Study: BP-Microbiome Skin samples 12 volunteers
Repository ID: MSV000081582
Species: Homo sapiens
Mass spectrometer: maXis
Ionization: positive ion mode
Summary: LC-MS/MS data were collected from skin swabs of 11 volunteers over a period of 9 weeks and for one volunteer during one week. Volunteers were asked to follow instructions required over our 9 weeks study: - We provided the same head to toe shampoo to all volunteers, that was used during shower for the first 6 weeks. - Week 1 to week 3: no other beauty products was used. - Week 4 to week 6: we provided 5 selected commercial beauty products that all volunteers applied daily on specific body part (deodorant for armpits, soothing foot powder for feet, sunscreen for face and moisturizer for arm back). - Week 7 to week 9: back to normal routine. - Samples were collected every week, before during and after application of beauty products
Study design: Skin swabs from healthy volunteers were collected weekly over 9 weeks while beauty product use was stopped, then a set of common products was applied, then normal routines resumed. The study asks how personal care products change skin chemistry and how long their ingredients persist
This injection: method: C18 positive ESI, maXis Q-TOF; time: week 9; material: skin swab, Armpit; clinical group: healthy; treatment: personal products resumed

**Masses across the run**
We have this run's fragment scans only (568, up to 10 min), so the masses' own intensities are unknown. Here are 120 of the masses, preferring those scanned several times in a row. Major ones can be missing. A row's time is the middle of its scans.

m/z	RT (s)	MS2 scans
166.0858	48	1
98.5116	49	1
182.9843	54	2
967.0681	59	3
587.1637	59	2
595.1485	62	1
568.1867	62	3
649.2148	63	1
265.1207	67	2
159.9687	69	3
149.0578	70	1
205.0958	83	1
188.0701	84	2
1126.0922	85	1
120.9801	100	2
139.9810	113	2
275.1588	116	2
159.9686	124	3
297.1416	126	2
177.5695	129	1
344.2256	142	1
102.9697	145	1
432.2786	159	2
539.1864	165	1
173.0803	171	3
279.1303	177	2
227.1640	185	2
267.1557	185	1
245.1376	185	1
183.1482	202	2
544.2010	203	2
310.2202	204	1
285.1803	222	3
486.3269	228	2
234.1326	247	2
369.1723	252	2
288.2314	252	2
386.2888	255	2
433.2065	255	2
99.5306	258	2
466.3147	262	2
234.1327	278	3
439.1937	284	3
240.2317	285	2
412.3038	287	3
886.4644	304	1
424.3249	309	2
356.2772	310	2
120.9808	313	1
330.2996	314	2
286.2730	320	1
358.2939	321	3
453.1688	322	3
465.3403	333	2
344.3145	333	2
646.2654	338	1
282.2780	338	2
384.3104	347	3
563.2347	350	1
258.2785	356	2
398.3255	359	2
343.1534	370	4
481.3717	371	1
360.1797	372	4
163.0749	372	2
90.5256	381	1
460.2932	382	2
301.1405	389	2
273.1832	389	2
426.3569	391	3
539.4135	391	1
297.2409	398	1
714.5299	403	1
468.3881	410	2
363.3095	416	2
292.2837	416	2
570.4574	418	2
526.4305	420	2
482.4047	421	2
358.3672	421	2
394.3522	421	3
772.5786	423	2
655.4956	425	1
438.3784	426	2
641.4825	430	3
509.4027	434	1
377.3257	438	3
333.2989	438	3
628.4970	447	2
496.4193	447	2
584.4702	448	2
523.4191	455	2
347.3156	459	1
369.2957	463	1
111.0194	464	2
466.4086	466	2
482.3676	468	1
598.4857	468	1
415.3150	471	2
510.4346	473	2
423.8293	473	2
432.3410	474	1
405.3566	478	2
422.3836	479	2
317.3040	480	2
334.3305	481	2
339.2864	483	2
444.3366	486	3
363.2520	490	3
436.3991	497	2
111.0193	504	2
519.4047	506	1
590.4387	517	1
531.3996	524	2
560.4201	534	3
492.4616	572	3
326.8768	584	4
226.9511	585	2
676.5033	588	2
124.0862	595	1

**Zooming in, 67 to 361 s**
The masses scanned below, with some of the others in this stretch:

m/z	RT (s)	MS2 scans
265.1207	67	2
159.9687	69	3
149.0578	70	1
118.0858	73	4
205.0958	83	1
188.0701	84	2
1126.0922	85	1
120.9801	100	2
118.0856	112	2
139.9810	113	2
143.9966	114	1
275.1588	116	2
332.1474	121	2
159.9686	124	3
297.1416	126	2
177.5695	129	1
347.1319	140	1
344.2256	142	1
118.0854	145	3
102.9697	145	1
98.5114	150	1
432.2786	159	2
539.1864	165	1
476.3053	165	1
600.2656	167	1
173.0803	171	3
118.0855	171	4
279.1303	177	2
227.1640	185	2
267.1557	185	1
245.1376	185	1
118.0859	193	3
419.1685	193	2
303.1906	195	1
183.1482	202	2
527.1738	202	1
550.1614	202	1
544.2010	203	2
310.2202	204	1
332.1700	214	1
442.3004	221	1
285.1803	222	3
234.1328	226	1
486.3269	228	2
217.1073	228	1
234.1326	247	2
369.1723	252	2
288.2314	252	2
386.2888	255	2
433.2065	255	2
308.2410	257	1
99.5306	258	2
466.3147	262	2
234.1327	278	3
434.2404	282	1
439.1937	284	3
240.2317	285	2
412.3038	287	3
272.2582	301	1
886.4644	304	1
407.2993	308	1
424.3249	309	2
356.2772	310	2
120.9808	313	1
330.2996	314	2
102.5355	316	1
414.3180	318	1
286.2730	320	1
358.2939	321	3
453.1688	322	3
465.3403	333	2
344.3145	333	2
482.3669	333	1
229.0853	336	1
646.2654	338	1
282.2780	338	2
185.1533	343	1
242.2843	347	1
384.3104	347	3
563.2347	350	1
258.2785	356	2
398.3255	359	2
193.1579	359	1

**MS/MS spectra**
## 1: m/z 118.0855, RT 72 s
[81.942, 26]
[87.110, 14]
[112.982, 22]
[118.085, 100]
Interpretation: Ion formula probably C5H12NO2+.

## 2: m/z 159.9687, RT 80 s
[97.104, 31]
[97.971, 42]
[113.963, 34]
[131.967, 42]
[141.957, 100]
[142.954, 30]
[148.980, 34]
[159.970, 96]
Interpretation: Ion formula probably C4H2NO4S+. A better scan would help confirm this.

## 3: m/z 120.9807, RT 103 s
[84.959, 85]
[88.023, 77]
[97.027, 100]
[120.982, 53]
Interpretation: Likely inorganic or metal-containing ion. A better scan would help confirm this. (p = 0.78)

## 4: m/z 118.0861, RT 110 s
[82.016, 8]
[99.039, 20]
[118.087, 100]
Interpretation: Ion formula probably C5H12NO2+. A better scan would help confirm this.

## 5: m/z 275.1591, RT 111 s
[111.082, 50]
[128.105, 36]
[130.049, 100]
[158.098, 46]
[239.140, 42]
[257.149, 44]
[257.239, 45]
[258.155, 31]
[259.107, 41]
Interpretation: Likely formula C12H22N2O5 ([M+H]+, ion C12H23N2O5+). A better scan would help confirm this. (p = 0.73).
Peak formulas, by exact mass:
- m/z 111.082 C7H11O+
- m/z 130.049 C5H8NO3+
- m/z 239.140 C12H19N2O3+ (loss of 2 H2O)
- m/z 257.149 C12H21N2O4+ (loss of H2O)

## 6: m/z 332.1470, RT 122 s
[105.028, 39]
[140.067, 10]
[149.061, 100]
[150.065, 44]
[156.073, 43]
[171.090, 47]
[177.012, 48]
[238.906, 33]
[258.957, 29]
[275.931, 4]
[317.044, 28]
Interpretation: Ion formula probably C18H22NO5+. A better scan would help confirm this. Some main peaks are unassigned, so the spectrum may be mixed.

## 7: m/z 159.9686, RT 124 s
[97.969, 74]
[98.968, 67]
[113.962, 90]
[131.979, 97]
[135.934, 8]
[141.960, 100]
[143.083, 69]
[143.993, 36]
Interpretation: Likely inorganic or metal-containing ion. (p = 0.80)

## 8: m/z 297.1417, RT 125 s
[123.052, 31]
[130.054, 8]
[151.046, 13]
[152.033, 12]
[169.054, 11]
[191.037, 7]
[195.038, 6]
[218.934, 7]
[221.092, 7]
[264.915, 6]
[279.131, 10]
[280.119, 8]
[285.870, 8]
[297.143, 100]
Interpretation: Ion formula probably C12H22N2NaO5+. A better scan would help confirm this.

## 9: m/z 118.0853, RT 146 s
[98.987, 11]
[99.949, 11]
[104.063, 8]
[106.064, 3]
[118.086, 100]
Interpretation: Composition C5H12NO2+; not identified further. A better scan would help confirm this.

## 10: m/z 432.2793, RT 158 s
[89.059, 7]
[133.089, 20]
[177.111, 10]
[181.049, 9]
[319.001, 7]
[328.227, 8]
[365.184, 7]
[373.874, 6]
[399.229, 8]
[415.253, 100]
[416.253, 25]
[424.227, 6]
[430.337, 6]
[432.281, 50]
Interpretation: Ion formula probably C18H42NO10+. Another ion of the same compound would help confirm this. (p = 0.85).
Peak formulas, by exact mass:
- m/z 89.059 C4H9O2+
- m/z 177.111 C8H17O4+
- m/z 181.049 C9H9O4+
- m/z 415.253 C18H39O10+ (loss of NH3)
- m/z 432.281 C18H42NO10+ precursor

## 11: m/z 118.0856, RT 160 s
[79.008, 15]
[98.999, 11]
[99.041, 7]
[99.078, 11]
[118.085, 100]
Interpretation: Ion formula probably C5H12NO2+.

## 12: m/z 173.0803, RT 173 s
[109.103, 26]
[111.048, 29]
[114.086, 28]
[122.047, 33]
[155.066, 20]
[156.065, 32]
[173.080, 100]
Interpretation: Ion formula probably C8H13O4+. A better scan would help confirm this.

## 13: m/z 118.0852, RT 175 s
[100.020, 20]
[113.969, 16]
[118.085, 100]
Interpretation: Composition C5H12NO2+; not identified further. A better scan would help confirm this.

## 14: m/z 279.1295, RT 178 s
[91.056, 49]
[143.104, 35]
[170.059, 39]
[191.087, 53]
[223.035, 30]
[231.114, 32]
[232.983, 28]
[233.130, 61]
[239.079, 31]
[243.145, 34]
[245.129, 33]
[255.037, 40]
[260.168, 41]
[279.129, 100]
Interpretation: Composition C12H20N2NaO4+; not identified further. A better scan would help confirm this. Some main peaks are unassigned, so the spectrum may be mixed.

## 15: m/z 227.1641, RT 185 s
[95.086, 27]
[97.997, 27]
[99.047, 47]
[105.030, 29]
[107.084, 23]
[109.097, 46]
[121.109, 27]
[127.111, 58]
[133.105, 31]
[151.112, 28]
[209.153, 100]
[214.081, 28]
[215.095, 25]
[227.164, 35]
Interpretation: Composition C13H23O3+; not identified further. Some main peaks are unassigned, so the spectrum may be mixed.

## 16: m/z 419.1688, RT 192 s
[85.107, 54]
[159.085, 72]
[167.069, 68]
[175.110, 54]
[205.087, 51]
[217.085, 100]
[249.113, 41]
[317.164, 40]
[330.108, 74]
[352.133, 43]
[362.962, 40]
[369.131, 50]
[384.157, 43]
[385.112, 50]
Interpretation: Tentatively syringaresinol, COc1cc(C2OCC3C(c4cc(OC)c(O)c(OC)c4)OCC23)cc(OC)c1O (C22H26O8, [M+H]+). Some main peaks are unassigned, so the spectrum may be mixed.

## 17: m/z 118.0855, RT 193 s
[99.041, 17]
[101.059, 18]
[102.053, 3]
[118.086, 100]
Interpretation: Ion formula probably C5H12NO2+.

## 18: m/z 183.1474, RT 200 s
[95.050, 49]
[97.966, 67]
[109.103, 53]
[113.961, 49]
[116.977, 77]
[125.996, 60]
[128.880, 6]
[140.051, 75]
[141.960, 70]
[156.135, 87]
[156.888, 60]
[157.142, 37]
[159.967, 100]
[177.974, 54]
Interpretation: Composition C10H19N2O+; not identified further. A better scan would help confirm this. Some main peaks are unassigned, so the spectrum may be mixed.

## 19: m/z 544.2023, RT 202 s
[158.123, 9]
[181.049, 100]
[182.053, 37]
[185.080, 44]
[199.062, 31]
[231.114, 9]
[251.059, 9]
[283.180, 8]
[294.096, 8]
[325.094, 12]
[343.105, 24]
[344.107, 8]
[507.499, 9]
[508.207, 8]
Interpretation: Likely formula C24H30O13 ([M+NH4]+, ion C24H34NO13+). (p = 0.84).
Peak formulas, by exact mass:
- m/z 181.049 C9H9O4+
- m/z 185.080 C9H13O4+
- m/z 199.062 C9H11O5+
- m/z 294.096 C14H16NO6+
- m/z 325.094 C15H17O8+
- m/z 343.105 C15H19O9+
Ranked candidates for C24H30O13 [M+NH4]+:
- COc1cc(C(=O)OCC2OC(Oc3cc(OC)c(OC)c(OC)c3)C(O)C(O)C2O)cc(OC)c1O, p=0.29
- COc1cc(OC)c(OC2OC(COC(=O)c3cc(OC)c(O)c(OC)c3)C(O)C(O)C2O)c(OC)c1 (in silico), p=0.03
- none of these, p=0.68

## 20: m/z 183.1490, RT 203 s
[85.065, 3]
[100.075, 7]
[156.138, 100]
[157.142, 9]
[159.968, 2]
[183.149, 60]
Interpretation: Likely formula C10H18N2O ([M+H]+, ion C10H19N2O+). (p = 0.97).
Peak formulas, by exact mass:
- m/z 100.075 C5H10NO+ (loss of C5H9N)
- m/z 156.138 C9H18NO+ (loss of HCN)
- m/z 183.149 C10H19N2O+ precursor

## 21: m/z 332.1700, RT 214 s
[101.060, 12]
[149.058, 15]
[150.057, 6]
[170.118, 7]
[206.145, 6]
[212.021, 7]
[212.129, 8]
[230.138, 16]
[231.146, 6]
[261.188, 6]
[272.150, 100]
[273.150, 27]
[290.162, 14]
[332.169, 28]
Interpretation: Ion formula probably C15H26NO7+. (p = 0.58).
Peak formulas, by exact mass:
- m/z 101.060 C5H9O2+
- m/z 170.118 C9H16NO2+
- m/z 212.129 C11H18NO3+
- m/z 230.138 C11H20NO4+
- m/z 272.150 C13H22NO5+ (loss of C2H4O2)
- m/z 290.162 C13H24NO6+ (loss of C2H2O)
- m/z 332.169 C15H26NO7+ precursor
Ranked candidates for C15H25NO7 [M+H]+:
- CC(=O)OC(C)CN(CC(C)OC(C)=O)C(=O)C(C)OC(C)=O, p=0.20
- CC(=O)OCCCNC(=O)C(OC(C)=O)C(C)(C)COC(C)=O, p=0.12
- none of these, p=0.68

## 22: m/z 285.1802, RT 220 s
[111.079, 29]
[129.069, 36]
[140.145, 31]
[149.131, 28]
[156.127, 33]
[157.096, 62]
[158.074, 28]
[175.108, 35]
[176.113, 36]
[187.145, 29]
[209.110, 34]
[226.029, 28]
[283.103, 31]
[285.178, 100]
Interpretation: Composition C14H25N2O4+; not identified further. A better scan would help confirm this.

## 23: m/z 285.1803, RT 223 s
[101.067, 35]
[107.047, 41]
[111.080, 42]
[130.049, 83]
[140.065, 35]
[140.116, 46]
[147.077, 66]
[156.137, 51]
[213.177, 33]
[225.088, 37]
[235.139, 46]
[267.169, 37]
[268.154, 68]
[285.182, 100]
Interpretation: Likely formula C14H24N2O4 ([M+H]+, ion C14H25N2O4+).

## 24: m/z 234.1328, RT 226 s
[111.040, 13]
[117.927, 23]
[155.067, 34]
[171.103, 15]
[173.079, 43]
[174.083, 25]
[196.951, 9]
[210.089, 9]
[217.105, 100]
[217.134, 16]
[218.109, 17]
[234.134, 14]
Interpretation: Tentatively Lactone G (AA-DEG), O=C1CCCCC(=O)OCCOCCO1 (C10H16O5, [M+NH4]+). A better scan would help confirm this. (p = 0.59).
Peak formulas, by exact mass:
- m/z 171.103 C9H15O3+ (loss of CH5NO2)
- m/z 173.079 C8H13O4+ (loss of C2H7NO)
- m/z 217.105 C10H17O5+ (loss of NH3)
- m/z 234.134 C10H20NO5+ precursor
Ranked candidates for C10H16O5 [M+NH4]+:
- Lactone G (AA-DEG), O=C1CCCCC(=O)OCCOCCO1, p=0.59
- 6-(2-ethenoxyethoxy)-6-oxohexanoic acid, C=COCCOC(=O)CCCCC(=O)O, p=0.03
- none of these, p=0.38

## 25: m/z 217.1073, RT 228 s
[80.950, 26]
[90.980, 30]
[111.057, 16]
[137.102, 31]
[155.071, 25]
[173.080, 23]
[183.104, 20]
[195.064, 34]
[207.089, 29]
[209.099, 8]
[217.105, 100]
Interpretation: Appears at about the same time as scan 24, and together they fit one molecule, C10H16O5, as [M+NH4]+ there and [M+H]+ here. So this ion is probably C10H17O5+.

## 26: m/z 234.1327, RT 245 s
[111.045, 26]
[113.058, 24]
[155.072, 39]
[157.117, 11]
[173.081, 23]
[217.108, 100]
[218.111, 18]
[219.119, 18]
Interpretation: [M+NH4]+ of C10H16O5, probably Lactone G (AA-DEG), O=C1CCCCC(=O)OCCOCCO1. (p = 0.81).
Peak formulas, by exact mass:
- m/z 111.045 C6H7O2+
- m/z 113.058 C6H9O2+
- m/z 173.081 C8H13O4+ (loss of C2H7NO)
- m/z 217.108 C10H17O5+ (loss of NH3)
Ranked candidates for C10H16O5 [M+NH4]+:
- Lactone G (AA-DEG), O=C1CCCCC(=O)OCCOCCO1, p=0.81
- none of these, p=0.19

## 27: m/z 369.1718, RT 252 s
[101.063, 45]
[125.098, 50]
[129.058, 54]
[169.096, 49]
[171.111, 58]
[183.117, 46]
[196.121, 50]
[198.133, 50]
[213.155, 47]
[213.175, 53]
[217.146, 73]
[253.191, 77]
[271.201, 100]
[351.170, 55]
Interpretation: Composition C19H29O5S+; not identified further. A better scan would help confirm this. Some main peaks are unassigned, so the spectrum may be mixed.

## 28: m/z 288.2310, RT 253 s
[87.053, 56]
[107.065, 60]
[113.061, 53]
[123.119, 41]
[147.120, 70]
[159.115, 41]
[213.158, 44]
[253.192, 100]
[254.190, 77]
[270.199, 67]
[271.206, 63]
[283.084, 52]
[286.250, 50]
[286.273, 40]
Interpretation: Ion formula probably C19H30NO+. A better scan would help confirm this. Some main peaks are unassigned, so the spectrum may be mixed.

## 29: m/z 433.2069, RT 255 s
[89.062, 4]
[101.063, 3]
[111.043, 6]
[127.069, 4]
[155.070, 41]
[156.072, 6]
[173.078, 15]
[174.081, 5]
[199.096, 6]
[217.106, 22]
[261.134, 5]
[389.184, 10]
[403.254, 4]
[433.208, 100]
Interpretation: Ion formula probably C20H33O10+. Another ion of the same compound would help confirm this. (p = 0.64).
Peak formulas, by exact mass:
- m/z 111.043 C6H7O2+
- m/z 155.070 C8H11O3+
- m/z 199.096 C10H15O4+
- m/z 217.106 C10H17O5+
- m/z 261.134 C12H21O6+
- m/z 433.208 C20H33O10+ precursor

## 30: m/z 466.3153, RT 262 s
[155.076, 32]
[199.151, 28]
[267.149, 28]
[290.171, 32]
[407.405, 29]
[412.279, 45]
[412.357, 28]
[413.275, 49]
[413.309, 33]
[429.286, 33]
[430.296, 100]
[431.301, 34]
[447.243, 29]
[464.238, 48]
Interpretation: Ion formula probably C26H44NO6+. Some main peaks are unassigned, so the spectrum may be mixed.

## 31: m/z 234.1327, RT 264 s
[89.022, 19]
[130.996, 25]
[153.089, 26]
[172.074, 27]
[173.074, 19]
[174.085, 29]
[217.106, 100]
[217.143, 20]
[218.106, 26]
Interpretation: Composition C10H20NO5+; not identified further. A better scan would help confirm this. (p = 0.91).
Peak formulas, by exact mass:
- m/z 89.022 C3H5O3+
- m/z 217.106 C10H17O5+ (loss of NH3)

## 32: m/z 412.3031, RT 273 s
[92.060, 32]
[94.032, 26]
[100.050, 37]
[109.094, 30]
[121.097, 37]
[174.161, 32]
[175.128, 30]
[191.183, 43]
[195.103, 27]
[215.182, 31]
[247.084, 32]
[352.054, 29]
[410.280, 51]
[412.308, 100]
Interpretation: Ion formula probably C23H42NO5+. A better scan would help confirm this. Some main peaks are unassigned, so the spectrum may be mixed.

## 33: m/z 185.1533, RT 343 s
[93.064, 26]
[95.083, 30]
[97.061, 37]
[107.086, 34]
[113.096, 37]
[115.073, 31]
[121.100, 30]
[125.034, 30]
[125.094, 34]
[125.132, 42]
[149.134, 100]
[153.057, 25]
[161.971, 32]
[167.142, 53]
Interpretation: Likely formula C11H20O2 ([M+H]+, ion C11H21O2+). (p = 0.91).
Peak formulas, by exact mass:
- m/z 107.086 C8H11+
- m/z 113.096 C7H13O+ (loss of C4H8O)
- m/z 121.100 C9H13+
- m/z 125.132 C9H17+ (loss of C2H4O2)
- m/z 149.134 C11H17+ (loss of 2 H2O)
- m/z 167.142 C11H19O+ (loss of H2O)
Ranked candidates for C11H20O2 [M+H]+:
- CCCCCCC1(C)CCC(=O)O1, p=0.16
- 9-Methyldecano-4-lactone, CC(C)CCCCC1CCC(=O)O1, p=0.08
- delta-Undecalactone, CCCCCCC1CCCC(=O)O1, p=0.08
- 5-methyl-6-pentyloxan-2-one, CCCCCC1OC(=O)CCC1C, p=0.05
- gamma-Undecalactone, CCCCCCCC1CCC(=O)O1, p=0.05
- none of these, p=0.58

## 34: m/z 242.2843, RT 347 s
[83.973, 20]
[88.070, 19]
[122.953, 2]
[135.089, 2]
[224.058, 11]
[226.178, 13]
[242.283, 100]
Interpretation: Ion formula probably C16H36N+.

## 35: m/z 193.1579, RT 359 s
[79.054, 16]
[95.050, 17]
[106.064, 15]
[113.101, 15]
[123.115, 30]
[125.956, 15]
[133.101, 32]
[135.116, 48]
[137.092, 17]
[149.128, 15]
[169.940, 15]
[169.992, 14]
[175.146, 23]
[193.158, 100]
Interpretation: Ion formula probably C13H21O+.

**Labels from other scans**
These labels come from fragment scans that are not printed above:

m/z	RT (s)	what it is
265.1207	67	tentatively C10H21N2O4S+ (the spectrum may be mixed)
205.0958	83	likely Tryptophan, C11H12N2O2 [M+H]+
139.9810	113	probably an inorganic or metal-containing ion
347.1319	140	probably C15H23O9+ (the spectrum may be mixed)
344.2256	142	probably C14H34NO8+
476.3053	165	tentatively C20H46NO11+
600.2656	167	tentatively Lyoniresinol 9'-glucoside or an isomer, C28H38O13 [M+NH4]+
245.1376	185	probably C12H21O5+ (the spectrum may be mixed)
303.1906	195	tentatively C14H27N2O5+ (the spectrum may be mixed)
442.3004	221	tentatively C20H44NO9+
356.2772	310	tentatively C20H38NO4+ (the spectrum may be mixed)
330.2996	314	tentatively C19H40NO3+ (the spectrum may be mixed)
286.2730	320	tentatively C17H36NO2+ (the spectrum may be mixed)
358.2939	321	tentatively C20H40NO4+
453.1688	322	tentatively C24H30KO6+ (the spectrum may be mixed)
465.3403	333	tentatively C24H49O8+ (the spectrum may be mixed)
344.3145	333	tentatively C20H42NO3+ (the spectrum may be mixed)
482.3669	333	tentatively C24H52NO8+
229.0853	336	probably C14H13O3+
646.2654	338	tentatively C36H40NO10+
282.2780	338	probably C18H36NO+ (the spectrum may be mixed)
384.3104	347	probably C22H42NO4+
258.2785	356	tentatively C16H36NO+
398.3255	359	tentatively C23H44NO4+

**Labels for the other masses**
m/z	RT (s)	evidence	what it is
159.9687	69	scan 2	tentatively C4H2NO4S+
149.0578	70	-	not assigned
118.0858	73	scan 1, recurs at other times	tentatively C5H12NO2+ (perhaps background, or a peak's tail)
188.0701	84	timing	probably [M+H-NH3]+ of the molecule that gives 205.0958 (likely Tryptophan)
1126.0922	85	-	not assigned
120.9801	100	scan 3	probably an inorganic or metal-containing ion
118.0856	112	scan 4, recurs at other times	tentatively C5H12NO2+ (perhaps background, or a peak's tail)
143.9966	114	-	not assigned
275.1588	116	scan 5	probably C12H22N2O5 [M+H]+
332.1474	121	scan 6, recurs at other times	tentatively C18H22NO5+ (the spectrum may be mixed) (perhaps background, or a peak's tail)
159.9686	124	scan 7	probably an inorganic or metal-containing ion
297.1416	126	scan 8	tentatively C12H22N2NaO5+
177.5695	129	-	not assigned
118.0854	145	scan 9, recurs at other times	probably C5H12NO2+ (perhaps background, or a peak's tail)
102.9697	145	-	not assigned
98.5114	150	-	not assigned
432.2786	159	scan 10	tentatively C18H42NO10+
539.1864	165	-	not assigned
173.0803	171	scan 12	tentatively C8H13O4+
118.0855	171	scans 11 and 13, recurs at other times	tentatively C5H12NO2+ (perhaps background, or a peak's tail)
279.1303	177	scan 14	probably C12H20N2NaO4+ (the spectrum may be mixed)
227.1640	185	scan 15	probably C13H23O3+ (the spectrum may be mixed)
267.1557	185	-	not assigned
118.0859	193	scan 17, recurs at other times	tentatively C5H12NO2+ (perhaps background, or a peak's tail)
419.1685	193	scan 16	tentatively syringaresinol, C22H26O8 [M+H]+ (the spectrum may be mixed)
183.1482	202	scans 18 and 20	probably C10H18N2O [M+H]+
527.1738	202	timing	probably [M+H]+ of the molecule that gives 544.2010 (C24H30O13)
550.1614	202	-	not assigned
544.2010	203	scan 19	probably C24H30O13 [M+NH4]+
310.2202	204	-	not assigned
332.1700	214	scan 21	tentatively C15H26NO7+
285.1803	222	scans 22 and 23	probably C14H24N2O4 [M+H]+
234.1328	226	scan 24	tentatively Lactone G (AA-DEG), C10H16O5 [M+NH4]+, usually a lab contaminant
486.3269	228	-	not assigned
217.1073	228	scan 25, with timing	probably [M+H]+ of the molecule that gives 234.1328 (tentatively Lactone G (AA-DEG)), usually a lab contaminant
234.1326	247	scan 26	likely Lactone G (AA-DEG), C10H16O5 [M+NH4]+, usually a lab contaminant
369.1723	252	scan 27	probably C19H29O5S+ (the spectrum may be mixed)
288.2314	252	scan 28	tentatively C19H30NO+ (the spectrum may be mixed)
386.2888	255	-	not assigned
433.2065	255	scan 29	tentatively C20H33O10+
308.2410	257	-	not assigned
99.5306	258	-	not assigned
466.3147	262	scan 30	tentatively C26H44NO6+ (the spectrum may be mixed)
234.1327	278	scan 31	probably C10H20NO5+
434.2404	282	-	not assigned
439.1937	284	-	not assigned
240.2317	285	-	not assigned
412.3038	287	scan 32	tentatively C23H42NO5+ (the spectrum may be mixed)
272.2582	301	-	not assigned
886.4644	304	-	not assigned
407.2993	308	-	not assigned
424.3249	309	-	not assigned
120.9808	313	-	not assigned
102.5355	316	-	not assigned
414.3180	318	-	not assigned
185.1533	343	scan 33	probably C11H20O2 [M+H]+
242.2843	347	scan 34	tentatively C16H36N+
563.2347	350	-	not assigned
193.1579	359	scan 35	tentatively C13H21O+

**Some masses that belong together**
- At 83 s, 2 masses probably come from one molecule, likely Tryptophan (C11H12N2O2): 205.0958 [M+H]+ and 188.0701 [M+H-NH3]+.
- At 203 s, 2 masses probably come from one molecule, C24H30O13: 544.2010 [M+NH4]+ and 527.1738 [M+H]+.
- At 226 s, 2 masses probably come from one molecule, tentatively Lactone G (AA-DEG) (C10H16O5), usually a lab contaminant: 234.1328 [M+NH4]+ and 217.1073 [M+H]+.